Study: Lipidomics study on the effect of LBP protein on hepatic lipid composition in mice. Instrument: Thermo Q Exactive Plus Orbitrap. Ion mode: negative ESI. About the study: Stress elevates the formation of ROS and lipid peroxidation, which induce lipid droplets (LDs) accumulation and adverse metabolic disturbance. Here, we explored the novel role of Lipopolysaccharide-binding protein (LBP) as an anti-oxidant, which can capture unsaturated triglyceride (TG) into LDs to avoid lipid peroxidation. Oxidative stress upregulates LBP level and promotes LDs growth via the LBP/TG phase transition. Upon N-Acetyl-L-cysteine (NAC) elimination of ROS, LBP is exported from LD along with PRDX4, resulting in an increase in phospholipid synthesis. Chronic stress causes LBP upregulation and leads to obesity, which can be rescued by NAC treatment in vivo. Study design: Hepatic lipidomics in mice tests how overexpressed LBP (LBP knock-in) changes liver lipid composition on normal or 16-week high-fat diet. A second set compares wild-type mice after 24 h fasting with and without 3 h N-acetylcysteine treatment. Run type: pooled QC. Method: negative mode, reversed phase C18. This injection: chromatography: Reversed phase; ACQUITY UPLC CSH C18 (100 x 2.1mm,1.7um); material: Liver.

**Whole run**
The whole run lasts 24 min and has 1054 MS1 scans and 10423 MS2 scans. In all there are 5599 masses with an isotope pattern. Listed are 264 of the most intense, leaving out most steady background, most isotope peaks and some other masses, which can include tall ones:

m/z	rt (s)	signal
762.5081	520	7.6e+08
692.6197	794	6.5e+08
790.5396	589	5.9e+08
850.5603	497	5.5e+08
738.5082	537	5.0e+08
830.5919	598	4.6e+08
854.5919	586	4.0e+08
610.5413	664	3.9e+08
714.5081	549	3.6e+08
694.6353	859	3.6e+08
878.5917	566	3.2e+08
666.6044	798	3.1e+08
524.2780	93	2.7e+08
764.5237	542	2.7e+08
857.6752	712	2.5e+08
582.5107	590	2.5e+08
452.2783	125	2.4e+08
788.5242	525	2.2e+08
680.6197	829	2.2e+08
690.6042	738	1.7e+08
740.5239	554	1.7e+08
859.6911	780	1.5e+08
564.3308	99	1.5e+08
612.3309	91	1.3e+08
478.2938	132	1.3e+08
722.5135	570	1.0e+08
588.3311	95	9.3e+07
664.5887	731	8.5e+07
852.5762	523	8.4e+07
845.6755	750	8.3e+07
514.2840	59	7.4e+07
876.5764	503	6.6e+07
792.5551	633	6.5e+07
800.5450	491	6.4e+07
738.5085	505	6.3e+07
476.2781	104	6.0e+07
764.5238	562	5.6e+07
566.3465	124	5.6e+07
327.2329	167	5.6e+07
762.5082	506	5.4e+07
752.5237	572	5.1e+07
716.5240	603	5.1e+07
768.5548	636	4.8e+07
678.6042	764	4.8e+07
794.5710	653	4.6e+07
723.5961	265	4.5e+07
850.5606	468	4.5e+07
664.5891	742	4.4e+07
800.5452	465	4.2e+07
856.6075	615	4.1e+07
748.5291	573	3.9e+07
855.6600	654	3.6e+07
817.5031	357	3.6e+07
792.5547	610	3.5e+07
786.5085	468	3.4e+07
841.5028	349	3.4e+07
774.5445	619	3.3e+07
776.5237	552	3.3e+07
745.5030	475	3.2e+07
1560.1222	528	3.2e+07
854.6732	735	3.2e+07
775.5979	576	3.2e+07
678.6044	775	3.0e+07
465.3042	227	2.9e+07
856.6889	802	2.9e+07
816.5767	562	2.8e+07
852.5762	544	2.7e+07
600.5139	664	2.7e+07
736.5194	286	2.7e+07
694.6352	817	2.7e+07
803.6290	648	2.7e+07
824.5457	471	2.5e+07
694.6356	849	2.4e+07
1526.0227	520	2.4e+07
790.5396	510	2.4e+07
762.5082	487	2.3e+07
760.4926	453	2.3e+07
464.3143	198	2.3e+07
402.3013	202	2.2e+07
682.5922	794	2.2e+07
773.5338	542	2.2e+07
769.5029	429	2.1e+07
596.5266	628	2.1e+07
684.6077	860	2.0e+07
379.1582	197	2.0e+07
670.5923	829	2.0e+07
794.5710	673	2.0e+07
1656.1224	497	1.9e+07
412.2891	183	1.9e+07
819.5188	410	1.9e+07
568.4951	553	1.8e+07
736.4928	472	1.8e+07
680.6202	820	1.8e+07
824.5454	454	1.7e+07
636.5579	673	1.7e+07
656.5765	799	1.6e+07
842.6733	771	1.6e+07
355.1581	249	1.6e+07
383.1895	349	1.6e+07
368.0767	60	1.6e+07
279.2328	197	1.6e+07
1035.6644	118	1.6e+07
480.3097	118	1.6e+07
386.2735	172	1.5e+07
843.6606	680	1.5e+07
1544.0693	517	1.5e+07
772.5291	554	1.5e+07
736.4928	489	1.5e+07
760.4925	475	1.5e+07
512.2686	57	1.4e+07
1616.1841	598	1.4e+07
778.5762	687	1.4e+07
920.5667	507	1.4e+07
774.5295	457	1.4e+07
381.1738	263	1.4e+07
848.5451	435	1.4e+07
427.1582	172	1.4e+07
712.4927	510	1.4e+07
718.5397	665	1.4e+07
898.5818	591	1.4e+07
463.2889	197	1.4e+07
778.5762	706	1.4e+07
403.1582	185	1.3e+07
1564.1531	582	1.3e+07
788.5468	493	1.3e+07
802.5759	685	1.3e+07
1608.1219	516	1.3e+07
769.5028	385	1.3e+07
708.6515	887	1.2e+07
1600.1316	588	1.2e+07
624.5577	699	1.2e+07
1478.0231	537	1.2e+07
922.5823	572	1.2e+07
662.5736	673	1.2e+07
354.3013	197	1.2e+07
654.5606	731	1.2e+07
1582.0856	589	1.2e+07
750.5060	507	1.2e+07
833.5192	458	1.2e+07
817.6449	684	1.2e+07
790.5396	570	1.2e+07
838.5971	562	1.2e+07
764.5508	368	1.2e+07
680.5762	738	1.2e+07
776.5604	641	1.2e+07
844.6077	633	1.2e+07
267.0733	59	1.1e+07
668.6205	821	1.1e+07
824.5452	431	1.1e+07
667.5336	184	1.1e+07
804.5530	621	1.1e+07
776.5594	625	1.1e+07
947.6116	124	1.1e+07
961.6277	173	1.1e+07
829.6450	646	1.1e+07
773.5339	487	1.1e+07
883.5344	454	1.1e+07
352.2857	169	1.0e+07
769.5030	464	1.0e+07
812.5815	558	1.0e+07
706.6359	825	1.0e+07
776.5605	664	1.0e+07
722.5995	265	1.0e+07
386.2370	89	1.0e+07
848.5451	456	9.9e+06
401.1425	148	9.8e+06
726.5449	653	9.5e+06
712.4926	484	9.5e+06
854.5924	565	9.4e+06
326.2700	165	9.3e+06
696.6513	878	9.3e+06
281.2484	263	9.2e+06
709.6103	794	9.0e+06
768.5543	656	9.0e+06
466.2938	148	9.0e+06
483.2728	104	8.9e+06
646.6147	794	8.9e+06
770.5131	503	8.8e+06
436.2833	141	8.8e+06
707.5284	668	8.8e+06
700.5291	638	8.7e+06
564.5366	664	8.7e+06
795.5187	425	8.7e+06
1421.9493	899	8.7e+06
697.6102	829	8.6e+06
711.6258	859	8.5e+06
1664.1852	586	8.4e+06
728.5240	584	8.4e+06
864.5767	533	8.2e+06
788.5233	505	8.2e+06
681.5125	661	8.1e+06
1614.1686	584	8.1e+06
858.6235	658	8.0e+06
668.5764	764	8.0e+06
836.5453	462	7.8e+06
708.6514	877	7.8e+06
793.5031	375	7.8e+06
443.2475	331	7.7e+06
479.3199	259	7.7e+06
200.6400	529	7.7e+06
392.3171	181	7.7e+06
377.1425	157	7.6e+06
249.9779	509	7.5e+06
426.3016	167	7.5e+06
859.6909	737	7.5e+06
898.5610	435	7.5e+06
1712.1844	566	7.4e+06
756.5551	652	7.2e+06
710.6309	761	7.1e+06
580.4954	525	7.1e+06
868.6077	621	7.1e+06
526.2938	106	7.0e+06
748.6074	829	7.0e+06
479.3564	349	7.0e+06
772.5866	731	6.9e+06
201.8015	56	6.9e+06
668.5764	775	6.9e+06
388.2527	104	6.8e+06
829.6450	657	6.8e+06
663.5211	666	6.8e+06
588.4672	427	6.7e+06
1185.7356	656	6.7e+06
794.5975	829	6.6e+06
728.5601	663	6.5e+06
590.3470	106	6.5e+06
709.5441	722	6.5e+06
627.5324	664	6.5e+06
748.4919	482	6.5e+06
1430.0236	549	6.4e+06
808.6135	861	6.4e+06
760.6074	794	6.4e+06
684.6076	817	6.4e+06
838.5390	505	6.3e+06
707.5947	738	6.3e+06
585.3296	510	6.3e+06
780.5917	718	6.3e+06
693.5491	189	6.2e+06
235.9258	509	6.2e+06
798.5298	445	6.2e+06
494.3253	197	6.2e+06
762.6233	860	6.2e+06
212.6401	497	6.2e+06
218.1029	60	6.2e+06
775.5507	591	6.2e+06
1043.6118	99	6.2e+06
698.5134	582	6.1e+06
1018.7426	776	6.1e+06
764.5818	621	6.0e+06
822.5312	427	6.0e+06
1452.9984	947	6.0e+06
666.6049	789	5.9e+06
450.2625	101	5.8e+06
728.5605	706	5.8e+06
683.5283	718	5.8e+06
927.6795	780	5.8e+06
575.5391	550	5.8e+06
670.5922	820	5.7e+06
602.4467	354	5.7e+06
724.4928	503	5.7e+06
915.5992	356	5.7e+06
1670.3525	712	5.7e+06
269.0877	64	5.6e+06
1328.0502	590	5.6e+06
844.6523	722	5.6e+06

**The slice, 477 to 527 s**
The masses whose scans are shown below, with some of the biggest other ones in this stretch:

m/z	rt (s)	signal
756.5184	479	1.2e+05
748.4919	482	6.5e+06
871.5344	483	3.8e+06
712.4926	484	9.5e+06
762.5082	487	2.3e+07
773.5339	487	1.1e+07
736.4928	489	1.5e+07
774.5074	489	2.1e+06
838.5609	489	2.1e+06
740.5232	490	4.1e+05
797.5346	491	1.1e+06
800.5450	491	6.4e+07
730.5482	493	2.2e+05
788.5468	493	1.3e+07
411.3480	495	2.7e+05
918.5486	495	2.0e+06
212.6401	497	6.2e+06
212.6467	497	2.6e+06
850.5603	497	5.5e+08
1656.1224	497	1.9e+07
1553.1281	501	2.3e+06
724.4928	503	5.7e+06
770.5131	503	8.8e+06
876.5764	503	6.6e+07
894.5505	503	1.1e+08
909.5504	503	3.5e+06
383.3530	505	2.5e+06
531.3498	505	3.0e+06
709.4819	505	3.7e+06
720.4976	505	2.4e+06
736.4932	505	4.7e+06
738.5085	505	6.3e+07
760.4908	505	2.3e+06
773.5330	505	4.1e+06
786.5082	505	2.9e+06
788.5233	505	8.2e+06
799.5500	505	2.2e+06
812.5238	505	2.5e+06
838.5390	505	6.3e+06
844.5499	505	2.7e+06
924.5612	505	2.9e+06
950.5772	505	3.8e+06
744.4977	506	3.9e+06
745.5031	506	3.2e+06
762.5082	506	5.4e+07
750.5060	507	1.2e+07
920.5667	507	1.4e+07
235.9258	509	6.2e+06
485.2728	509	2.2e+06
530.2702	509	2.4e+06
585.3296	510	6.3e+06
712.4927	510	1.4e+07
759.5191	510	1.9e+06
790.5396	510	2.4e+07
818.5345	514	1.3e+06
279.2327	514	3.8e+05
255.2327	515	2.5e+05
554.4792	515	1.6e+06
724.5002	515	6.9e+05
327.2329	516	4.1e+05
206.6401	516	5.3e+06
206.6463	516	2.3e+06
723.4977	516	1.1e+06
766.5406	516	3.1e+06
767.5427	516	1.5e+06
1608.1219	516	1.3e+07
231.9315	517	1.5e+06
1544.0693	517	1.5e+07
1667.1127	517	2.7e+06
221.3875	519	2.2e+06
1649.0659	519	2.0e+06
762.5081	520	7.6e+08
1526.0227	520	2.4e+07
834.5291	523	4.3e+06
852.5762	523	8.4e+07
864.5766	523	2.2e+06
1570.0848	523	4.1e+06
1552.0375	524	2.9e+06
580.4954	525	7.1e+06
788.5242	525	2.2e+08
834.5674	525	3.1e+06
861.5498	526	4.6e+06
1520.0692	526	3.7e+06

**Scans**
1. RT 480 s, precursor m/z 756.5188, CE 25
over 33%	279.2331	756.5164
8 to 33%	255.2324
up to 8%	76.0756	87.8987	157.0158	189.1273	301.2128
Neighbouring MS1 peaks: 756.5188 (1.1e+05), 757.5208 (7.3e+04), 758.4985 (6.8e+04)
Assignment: Tentatively CCCCCCC=CC=CCCCCCCCC(=O)OCC(COP(=O)(O)OCCNC(=O)CCCCCCCCC)OC(=O)CCCCCCC or a related isomer (C41H76NO9P, [M-H]-). Likely class: Glycerophospholipids.
Assigned peaks:
189.1273: C13H17O-
255.2324: C16H31O2-
279.2331: C18H31O2-
756.5164: C41H75NO9P- (precursor)

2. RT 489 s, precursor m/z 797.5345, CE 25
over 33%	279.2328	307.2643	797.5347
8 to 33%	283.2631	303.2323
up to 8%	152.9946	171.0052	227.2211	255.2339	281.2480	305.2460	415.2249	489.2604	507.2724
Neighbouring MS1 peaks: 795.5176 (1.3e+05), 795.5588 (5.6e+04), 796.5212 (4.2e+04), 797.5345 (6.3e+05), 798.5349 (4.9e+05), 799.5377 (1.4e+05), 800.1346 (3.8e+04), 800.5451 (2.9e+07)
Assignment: Lipid: PG 18:2_20:2 (C44H79O10P, [M-H]-).
Assigned peaks:
279.2328: C18H31O2-
283.2631: C18H35O2-
303.2323: C20H31O2-
307.2643: C20H35O2-
797.5347: C44H78O10P- (precursor)

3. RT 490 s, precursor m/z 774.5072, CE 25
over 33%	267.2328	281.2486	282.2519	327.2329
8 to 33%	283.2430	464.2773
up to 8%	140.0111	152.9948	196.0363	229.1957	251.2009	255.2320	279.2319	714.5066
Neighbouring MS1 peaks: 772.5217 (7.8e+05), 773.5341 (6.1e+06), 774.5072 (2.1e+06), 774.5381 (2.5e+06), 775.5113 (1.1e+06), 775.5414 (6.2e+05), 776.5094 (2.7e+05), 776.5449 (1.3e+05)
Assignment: Likely formula C44H74NO8P ([M-H]-, ion C44H73NO8P-). Likely class: Glycerophospholipids.
Assigned peaks:
140.0111: C2H7NO4P-
229.1957: C17H25-
251.2009: C16H27O2-
267.2328: C17H31O2-
281.2486: C18H33O2-
283.2430: C21H31-
327.2329: C22H31O2-
464.2773: C22H43NO7P-

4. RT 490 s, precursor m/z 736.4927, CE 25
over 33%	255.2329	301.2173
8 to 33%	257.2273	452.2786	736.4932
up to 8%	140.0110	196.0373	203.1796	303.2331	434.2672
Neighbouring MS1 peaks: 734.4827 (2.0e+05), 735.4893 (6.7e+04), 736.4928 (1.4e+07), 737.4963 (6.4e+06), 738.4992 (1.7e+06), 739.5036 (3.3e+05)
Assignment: phosphatidylethanolamine; PE 16:0_20:5; C41H72NO8P; [M-H]-. Double-bond positions are not determined.
Assigned peaks:
140.0110: C2H7NO4P-
255.2329: C16H31O2-
257.2273: C19H29-
301.2173: C20H29O2-
452.2786: C21H43NO7P-
736.4932: C41H71NO8P- (precursor)

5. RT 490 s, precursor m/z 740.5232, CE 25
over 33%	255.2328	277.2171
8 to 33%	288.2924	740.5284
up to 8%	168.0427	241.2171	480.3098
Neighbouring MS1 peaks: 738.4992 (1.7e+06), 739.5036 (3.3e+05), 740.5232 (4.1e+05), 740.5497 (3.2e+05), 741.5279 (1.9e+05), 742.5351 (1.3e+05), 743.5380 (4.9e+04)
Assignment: Composition C41H75NO8P-; not identified further. Likely class: Glycerophospholipids.
Assigned peaks:
255.2328: C16H31O2-
277.2171: C18H29O2-
480.3098: C23H47NO7P-
740.5284: C41H75NO8P- (precursor)

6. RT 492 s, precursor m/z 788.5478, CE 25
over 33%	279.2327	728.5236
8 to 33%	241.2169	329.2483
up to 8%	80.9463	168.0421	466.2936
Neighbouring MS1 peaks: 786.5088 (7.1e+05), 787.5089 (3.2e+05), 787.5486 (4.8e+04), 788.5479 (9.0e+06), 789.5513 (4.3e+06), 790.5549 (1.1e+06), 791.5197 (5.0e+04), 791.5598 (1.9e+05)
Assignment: PC 15:0_18:2, C41H78NO8P, [M+HCOO]-; phosphatidylcholine by its class-specific fragments. Double-bond positions are not determined.
Assigned peaks:
241.2169: C15H29O2-
279.2327: C18H31O2-
329.2483: C22H33O2-
466.2936: C22H45NO7P-
728.5236: C40H75NO8P-

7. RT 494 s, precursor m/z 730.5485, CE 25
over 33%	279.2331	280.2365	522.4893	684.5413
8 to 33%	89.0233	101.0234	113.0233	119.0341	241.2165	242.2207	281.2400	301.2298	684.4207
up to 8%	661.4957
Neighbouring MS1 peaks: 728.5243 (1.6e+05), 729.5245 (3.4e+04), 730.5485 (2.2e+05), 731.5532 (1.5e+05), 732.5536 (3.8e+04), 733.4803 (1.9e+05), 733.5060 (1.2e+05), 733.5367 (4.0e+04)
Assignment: Composition C40H76NO10-; not identified further. Likely class: Sphingolipids.
Assigned peaks:
101.0234: C4H5O3-
119.0341: C4H7O4-
241.2165: C15H29O2-
279.2331: C18H31O2-
522.4893: C33H64NO3-
684.5413: C39H74NO8-

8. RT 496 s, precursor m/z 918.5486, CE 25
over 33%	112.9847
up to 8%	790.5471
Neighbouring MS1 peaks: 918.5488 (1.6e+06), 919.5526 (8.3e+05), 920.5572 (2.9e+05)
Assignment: Composition C48H82NNaO12P-; not identified further. This ion alone may not settle the call.
Assigned peaks:
112.9847: C2H2NaO4-

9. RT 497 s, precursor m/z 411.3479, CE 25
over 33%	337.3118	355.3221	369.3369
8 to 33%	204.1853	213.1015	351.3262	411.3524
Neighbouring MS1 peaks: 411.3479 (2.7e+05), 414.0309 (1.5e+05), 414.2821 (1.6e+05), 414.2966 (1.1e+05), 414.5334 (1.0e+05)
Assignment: Composition C25H47O4-; not identified further.
Assigned peaks:
337.3118: C22H41O2-
351.3262: C23H43O2-
355.3221: C22H43O3-
369.3369: C23H45O3-
411.3524: C25H47O4- (precursor)

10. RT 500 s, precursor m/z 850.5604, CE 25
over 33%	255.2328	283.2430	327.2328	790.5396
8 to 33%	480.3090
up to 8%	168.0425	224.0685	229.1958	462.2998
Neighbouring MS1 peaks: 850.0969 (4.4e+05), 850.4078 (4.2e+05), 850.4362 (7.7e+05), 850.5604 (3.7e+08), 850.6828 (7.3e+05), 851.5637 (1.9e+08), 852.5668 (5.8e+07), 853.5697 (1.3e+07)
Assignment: [M+HCOO]- of PC 16:0_22:6, C46H80NO8P (rule-based lipid annotation).
Assigned peaks:
168.0425: C4H11NO4P-
229.1958: C17H25-
255.2328: C16H31O2-
283.2430: C21H31-
327.2328: C22H31O2-
480.3090: C23H47NO7P-
790.5396: C45H77NO8P-

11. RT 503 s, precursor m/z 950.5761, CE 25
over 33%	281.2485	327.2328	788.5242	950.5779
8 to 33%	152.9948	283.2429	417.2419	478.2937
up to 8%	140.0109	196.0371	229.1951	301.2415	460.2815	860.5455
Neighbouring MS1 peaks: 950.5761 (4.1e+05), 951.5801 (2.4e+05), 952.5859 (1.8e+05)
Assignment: Tentatively CCC=CCC=CCC=CCC=CCC=CCC=CCCC(=O)OC(COC(=O)CCCCCCCC=CCCCCCCCC)COP(=O)(O)OCCNCC1(O)OCC(O)C(O)C1O or a related isomer (C51H86NO13P, [M-H]-). Likely class: Glycerophospholipids.
Possible structures for C51H86NO13P [M-H]- (probability):
CCC=CCC=CCC=CCC=CCC=CCC=CCCC(=O)OC(COC(=O)CCCCCCCC=CCCCCCCCC)COP(=O)(O)OCCNCC1(O)OCC(O)C(O)C1O, p=0.24
CCC=CCC=CCC=CCC=CCC=CCC=CCCC(=O)OCC(COP(=O)(O)OCCNCC1(O)OCC(O)C(O)C1O)OC(=O)CCCCCCCC=CCCCCCCCC, p=0.18
something else, p=0.58
Assigned peaks:
140.0109: C2H7NO4P-
152.9948: C3H6O5P-
281.2485: C18H33O2-
283.2429: C21H31-
327.2328: C22H31O2-
478.2937: C23H45NO7P-
788.5242: C45H75NO8P-
950.5779: C51H85NO13P- (precursor)

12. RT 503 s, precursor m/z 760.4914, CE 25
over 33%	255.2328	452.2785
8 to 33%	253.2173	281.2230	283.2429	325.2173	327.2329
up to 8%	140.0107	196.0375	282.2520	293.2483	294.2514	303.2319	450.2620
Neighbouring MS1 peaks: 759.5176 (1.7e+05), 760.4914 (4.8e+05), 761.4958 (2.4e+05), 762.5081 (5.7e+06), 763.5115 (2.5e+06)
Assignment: Tentatively the lipid PE 36:4 (C41H74NO8P, [M+Na-2H]-). This ion alone may not settle the call.
Assigned peaks:
253.2173: C16H29O2-
255.2328: C16H31O2-
283.2429: C21H31-
293.2483: C19H33O2-
303.2319: C20H31O2-
325.2173: C22H29O2-
327.2329: C22H31O2-

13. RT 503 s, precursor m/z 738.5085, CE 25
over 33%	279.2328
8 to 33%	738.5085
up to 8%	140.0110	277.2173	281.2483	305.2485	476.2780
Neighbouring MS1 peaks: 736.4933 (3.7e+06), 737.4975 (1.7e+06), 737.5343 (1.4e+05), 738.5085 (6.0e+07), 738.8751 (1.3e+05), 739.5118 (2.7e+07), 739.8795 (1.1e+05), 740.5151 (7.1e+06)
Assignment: Appears at about the same time as scan 12, and together they fit one molecule, C41H74NO8P, as [M+Na-2H]- there and [M-H]- here. Level 3: PE 18:2_18:2 | C41H74NO8P | [M-H]-. Double-bond positions are not determined.
Assigned peaks:
277.2173: C18H29O2-
279.2328: C18H31O2-
281.2483: C18H33O2-
476.2780: C23H43NO7P-
738.5085: C41H73NO8P- (precursor)

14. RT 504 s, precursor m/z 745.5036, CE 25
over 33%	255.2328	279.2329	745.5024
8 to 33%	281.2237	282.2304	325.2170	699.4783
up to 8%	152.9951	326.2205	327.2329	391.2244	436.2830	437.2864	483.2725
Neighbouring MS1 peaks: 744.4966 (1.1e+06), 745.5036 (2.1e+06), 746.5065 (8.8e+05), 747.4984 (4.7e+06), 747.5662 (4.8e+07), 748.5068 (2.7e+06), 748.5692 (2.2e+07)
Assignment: Likely the lipid PE O-38:8 (C43H72NO7P, [M-H]-). What was isolated is the M+1 isotope of that ion.

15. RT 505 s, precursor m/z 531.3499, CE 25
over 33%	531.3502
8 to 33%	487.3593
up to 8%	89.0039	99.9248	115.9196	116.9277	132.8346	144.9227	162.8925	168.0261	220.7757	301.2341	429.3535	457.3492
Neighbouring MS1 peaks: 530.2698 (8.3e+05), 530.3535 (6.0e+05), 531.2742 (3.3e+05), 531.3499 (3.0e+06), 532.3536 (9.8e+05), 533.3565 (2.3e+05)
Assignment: Neutral losses: CO2 to 487.3593, C2H2O3 to 457.3492. No confident formula. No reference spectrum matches.

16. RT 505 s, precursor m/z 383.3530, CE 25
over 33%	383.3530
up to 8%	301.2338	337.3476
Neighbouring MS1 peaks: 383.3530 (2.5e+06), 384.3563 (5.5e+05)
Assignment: Tentative composition C24H47O3-. A better scan would help confirm this.
Assigned peaks:
337.3476: C23H45O-
383.3530: C24H47O3- (precursor)

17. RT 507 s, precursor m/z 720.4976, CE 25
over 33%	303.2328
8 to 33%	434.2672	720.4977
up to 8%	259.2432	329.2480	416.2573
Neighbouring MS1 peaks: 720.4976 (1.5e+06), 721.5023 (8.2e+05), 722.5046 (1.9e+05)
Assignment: Tentatively the lipid PE O-36:6 (C41H72NO7P, [M-H]-).
Assigned peaks:
259.2432: C19H31-
303.2328: C20H31O2-
416.2573: C21H39NO5P-
434.2672: C21H41NO6P-
720.4977: C41H71NO7P- (precursor)

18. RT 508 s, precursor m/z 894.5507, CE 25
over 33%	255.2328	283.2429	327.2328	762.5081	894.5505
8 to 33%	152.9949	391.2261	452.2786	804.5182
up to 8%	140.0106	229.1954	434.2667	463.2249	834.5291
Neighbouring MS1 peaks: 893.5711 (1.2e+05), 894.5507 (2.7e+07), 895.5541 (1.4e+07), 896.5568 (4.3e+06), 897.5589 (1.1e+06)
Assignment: Likely formula C48H82NO12P ([M-H]-, ion C48H81NO12P-). Likely class: Glycerophospholipids.
Assigned peaks:
152.9949: C3H6O5P-
229.1954: C17H25-
255.2328: C16H31O2-
283.2429: C21H31-
327.2328: C22H31O2-
391.2261: C19H36O6P-
434.2667: C21H41NO6P-
452.2786: C21H43NO7P-
762.5081: C43H73NO8P-
804.5182: C45H75NO9P-
834.5291: C46H77NO10P-
894.5505: C48H81NO12P- (precursor)

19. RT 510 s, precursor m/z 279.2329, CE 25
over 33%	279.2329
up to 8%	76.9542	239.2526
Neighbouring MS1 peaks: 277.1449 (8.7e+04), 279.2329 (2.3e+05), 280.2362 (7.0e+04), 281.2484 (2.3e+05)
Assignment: Composition C18H31O2-; not identified further. May be an in-source fragment.

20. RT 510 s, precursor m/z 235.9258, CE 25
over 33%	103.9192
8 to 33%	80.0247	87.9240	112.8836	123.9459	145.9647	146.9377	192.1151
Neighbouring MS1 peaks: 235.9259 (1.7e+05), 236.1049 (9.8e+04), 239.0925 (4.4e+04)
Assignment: Reads as inorganic or metal-containing ion.

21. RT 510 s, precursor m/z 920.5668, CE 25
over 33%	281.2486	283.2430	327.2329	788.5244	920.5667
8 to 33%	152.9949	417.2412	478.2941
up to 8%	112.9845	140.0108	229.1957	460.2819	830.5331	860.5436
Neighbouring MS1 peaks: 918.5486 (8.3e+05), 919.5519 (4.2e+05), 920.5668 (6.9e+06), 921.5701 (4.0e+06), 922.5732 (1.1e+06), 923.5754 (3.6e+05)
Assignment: Tentative composition C50H83NO12P-.
Assigned peaks:
140.0108: C2H7NO4P-
152.9949: C3H6O5P-
229.1957: C17H25-
281.2486: C18H33O2-
283.2430: C21H31-
327.2329: C22H31O2-
417.2412: C21H38O6P-
460.2819: C23H43NO6P-
478.2941: C23H45NO7P-
788.5244: C45H75NO8P-
830.5331: C47H77NO9P-
920.5667: C50H83NO12P- (precursor)

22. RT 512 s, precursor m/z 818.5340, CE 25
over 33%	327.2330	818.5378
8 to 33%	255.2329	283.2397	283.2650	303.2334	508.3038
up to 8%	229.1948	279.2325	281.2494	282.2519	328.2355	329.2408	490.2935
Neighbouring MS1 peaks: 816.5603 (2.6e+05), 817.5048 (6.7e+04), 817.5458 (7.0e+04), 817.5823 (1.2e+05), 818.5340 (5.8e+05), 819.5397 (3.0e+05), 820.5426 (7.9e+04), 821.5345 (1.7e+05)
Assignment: Tentative composition C46H77NO9P-.
Assigned peaks:
255.2329: C16H31O2-
279.2325: C18H31O2-
281.2494: C18H33O2-
283.2650: C18H35O2-
303.2334: C20H31O2-
327.2330: C22H31O2-
490.2935: C24H45NO7P-
508.3038: C24H47NO8P-
818.5378: C46H77NO9P- (precursor)

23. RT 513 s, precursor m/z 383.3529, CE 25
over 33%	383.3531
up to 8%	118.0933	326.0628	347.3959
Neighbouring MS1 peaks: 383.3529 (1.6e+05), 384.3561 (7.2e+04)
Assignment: Tentative composition C24H47O3-. A better scan would help confirm this.

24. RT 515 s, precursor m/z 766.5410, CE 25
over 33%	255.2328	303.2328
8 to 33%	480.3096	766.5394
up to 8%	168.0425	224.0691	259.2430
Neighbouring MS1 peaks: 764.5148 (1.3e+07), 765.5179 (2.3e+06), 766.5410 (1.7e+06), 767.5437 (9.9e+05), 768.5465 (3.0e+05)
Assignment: Composition C43H77NO8P-; not identified further. Likely class: Glycerophospholipids.
Assigned peaks:
255.2328: C16H31O2-
259.2430: C19H31-
303.2328: C20H31O2-
480.3096: C23H47NO7P-
766.5394: C43H77NO8P- (precursor)

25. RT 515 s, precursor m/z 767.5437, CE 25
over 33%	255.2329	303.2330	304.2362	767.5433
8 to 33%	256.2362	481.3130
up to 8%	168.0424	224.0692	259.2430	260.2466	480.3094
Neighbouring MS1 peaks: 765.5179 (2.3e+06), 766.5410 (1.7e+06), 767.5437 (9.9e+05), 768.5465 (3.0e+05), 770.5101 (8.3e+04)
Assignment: Tentatively CCC=CCC=CCC=CCC=CCCCCCCC(=O)OCC(COP(=O)(O)OCCN(C)C)OC(=O)CCCCCCCCCCCCCCC or a related isomer (C43H78NO8P, [M-H]-). Likely class: Glycerophospholipids. What was isolated is the M+1 isotope of that ion.

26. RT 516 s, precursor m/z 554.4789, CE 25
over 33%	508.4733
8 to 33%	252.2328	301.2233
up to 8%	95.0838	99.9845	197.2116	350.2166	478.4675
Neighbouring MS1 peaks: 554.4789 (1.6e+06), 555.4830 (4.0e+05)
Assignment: Composition C33H64NO5-; not identified further. Likely class: Sphingolipids.
Assigned peaks:
252.2328: C16H30NO-
508.4733: C32H62NO3-

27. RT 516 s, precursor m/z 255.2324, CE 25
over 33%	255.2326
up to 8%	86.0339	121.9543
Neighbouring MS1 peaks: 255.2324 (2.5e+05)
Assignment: Composition C16H31O2-; not identified further. May be an in-source fragment.

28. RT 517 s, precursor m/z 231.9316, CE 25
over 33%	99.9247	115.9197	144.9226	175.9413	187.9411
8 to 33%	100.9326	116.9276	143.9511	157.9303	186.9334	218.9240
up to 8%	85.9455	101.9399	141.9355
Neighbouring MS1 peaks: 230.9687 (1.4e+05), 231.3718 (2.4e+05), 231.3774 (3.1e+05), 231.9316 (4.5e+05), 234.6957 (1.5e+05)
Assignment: Reads as inorganic or metal-containing ion.

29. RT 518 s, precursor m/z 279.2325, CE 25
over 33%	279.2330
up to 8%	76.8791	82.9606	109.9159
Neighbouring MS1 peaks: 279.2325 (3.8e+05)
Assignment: Composition C18H31O2-; not identified further. May be an in-source fragment.

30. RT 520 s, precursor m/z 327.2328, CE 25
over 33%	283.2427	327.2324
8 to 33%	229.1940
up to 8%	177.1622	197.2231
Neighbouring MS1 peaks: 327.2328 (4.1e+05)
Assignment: Tentatively the lipid FA 22:6 (C22H32O2, [M-H]-). A better scan would help confirm this.
Assigned peaks:
283.2427: C21H31-
327.2324: C22H31O2- (precursor)

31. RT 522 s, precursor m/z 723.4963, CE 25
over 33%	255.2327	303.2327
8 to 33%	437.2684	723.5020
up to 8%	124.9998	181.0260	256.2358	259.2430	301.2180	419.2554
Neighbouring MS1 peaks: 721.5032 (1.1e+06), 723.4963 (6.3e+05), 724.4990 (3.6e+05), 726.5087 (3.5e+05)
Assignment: Likely formula C41H73O8P ([M-H]-, ion C41H72O8P-). Likely class: Glycerophospholipids.
Possible structures for C41H73O8P [M-H]- (probability):
CCCCCC=CCC=CCC=CCC=CCCCC(=O)OC(COC(=O)CCCCCCCCCCCCCCC)COP(=O)(O)OCC, p=0.45
CCC=CCC=CCC=CCCCCCCCC(=O)OC(COC(=O)CCCCCCCC=CCCCCCCCC)COP(=O)(O)OCC, p=0.12
something else, p=0.43
Assigned peaks:
255.2327: C16H31O2-
259.2430: C19H31-
303.2327: C20H31O2-
723.5020: C41H72O8P- (precursor)

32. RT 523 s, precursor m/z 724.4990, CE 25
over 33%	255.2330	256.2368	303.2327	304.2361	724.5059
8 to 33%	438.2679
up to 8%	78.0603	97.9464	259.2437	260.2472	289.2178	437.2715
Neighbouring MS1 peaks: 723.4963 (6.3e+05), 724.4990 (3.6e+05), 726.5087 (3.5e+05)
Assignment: Tentative composition C41H72O8P-. Likely class: Glycerophospholipids. What was isolated is the M+1 isotope of that ion.

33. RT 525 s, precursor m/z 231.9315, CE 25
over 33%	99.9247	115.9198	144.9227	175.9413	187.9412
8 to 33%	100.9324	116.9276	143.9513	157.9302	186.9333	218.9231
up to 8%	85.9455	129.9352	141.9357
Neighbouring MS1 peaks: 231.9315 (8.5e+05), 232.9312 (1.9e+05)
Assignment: Reads as inorganic or metal-containing ion.

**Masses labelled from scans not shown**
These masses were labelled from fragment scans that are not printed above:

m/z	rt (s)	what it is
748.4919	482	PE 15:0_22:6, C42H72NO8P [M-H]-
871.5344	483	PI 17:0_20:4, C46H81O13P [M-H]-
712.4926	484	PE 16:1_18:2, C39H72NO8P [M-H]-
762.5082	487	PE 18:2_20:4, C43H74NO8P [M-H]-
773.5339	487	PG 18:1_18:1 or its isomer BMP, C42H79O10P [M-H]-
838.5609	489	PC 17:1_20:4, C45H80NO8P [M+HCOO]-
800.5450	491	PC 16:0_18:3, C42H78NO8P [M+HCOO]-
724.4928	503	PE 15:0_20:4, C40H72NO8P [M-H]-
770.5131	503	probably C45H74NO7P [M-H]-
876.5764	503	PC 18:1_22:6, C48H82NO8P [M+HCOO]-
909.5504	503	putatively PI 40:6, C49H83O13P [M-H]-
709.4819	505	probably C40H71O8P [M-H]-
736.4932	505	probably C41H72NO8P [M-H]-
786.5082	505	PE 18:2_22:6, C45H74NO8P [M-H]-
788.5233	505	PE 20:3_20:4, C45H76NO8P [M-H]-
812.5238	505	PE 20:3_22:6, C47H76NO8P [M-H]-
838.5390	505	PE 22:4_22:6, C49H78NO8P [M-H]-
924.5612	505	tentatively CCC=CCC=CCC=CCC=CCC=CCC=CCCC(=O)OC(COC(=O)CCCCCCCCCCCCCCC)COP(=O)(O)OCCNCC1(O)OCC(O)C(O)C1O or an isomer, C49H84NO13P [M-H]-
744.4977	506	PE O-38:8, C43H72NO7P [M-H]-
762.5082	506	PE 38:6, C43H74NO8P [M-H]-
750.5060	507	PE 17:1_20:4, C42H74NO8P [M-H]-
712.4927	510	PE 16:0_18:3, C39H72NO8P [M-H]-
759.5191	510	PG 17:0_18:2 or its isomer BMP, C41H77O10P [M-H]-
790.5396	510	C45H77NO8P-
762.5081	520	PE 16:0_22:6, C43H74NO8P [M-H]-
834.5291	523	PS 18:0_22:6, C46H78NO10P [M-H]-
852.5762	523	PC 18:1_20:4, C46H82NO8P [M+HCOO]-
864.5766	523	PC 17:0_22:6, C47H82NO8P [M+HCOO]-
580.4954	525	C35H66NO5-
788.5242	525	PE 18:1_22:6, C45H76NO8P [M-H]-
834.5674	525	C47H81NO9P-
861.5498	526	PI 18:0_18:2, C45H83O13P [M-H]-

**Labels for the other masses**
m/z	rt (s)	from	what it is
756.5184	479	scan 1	tentatively CCCCCCC=CC=CCCCCCCCC(=O)OCC(COP(=O)(O)OCCNC(=O)CCCCCCCCC)OC(=O)CCCCCCC or an isomer, C41H76NO9P [M-H]-
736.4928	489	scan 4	PE 16:0_20:5, C41H72NO8P [M-H]-
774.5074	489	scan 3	probably C44H74NO8P [M-H]-
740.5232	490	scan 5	C41H75NO8P-
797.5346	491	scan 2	PG 18:2_20:2 or its isomer BMP, C44H79O10P [M-H]-
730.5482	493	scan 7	C40H76NO10-
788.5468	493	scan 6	PC 15:0_18:2, C41H78NO8P [M+HCOO]-
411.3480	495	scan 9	C25H47O4-
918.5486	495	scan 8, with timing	probably [M+HCOO+HCOONa]- of the molecule that gives 850.5603 (PC 16:0_22:6)
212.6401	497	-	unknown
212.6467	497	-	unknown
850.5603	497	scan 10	PC 16:0_22:6, C46H80NO8P [M+HCOO]-
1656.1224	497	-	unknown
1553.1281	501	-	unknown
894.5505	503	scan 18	probably C48H82NO12P [M-H]-
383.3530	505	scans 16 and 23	tentatively C24H47O3-
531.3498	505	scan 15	unknown
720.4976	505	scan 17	tentatively PE O-36:6, C41H72NO7P [M-H]-
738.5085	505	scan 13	PE 18:2_18:2, C41H74NO8P [M-H]-
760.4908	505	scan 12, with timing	probably [M+Na-2H]- of the molecule that gives 738.5085 (PE 18:2_18:2)
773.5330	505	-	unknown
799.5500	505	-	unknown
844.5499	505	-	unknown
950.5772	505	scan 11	tentatively CCC=CCC=CCC=CCC=CCC=CCC=CCCC(=O)OC(COC(=O)CCCCCCCC=CCCCCCCCC)COP(=O)(O)OCCNCC1(O)OCC(O)C(O)C1O or an isomer, C51H86NO13P [M-H]-
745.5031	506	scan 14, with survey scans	probably an isotope peak of 744.4977
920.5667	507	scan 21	tentatively C50H83NO12P-
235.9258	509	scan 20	probably an inorganic or metal-containing ion
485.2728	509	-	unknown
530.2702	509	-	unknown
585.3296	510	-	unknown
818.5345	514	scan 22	tentatively C46H77NO9P-
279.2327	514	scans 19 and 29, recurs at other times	probably C18H31O2- (perhaps background, or a peak's tail)
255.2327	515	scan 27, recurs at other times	probably C16H31O2- (perhaps background, or a peak's tail)
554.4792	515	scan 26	C33H64NO5-
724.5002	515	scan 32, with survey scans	probably an isotope peak of 723.4977
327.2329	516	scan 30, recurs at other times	tentatively FA 22:6, C22H32O2 [M-H]- (perhaps background, or a peak's tail)
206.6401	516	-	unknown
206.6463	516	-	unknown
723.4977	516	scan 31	probably C41H73O8P [M-H]-
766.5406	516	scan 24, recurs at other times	C43H77NO8P- (perhaps background, or a peak's tail)
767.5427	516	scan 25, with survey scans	probably an isotope peak of 766.5406
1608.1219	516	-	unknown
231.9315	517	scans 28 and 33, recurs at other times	probably an inorganic or metal-containing ion (perhaps background, or a peak's tail)
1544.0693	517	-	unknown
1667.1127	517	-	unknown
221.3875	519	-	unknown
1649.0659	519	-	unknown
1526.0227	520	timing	probably [2M-H]- of the molecule that gives 762.5081 (PE 16:0_22:6)
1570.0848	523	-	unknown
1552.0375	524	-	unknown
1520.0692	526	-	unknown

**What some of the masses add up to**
- At 497 s, 2 masses probably come from one molecule, PC 16:0_22:6 (C46H80NO8P): 850.5603 [M+HCOO]- and 918.5486 [M+HCOO+HCOONa]-.
- At 505 s, 2 masses probably come from one molecule, PE 18:2_18:2 (C41H74NO8P): 738.5085 [M-H]- and 760.4908 [M+Na-2H]-.
- At 520 s, 2 masses probably come from one molecule, PE 16:0_22:6 (C43H74NO8P): 762.5081 [M-H]- and 1526.0227 [2M-H]-.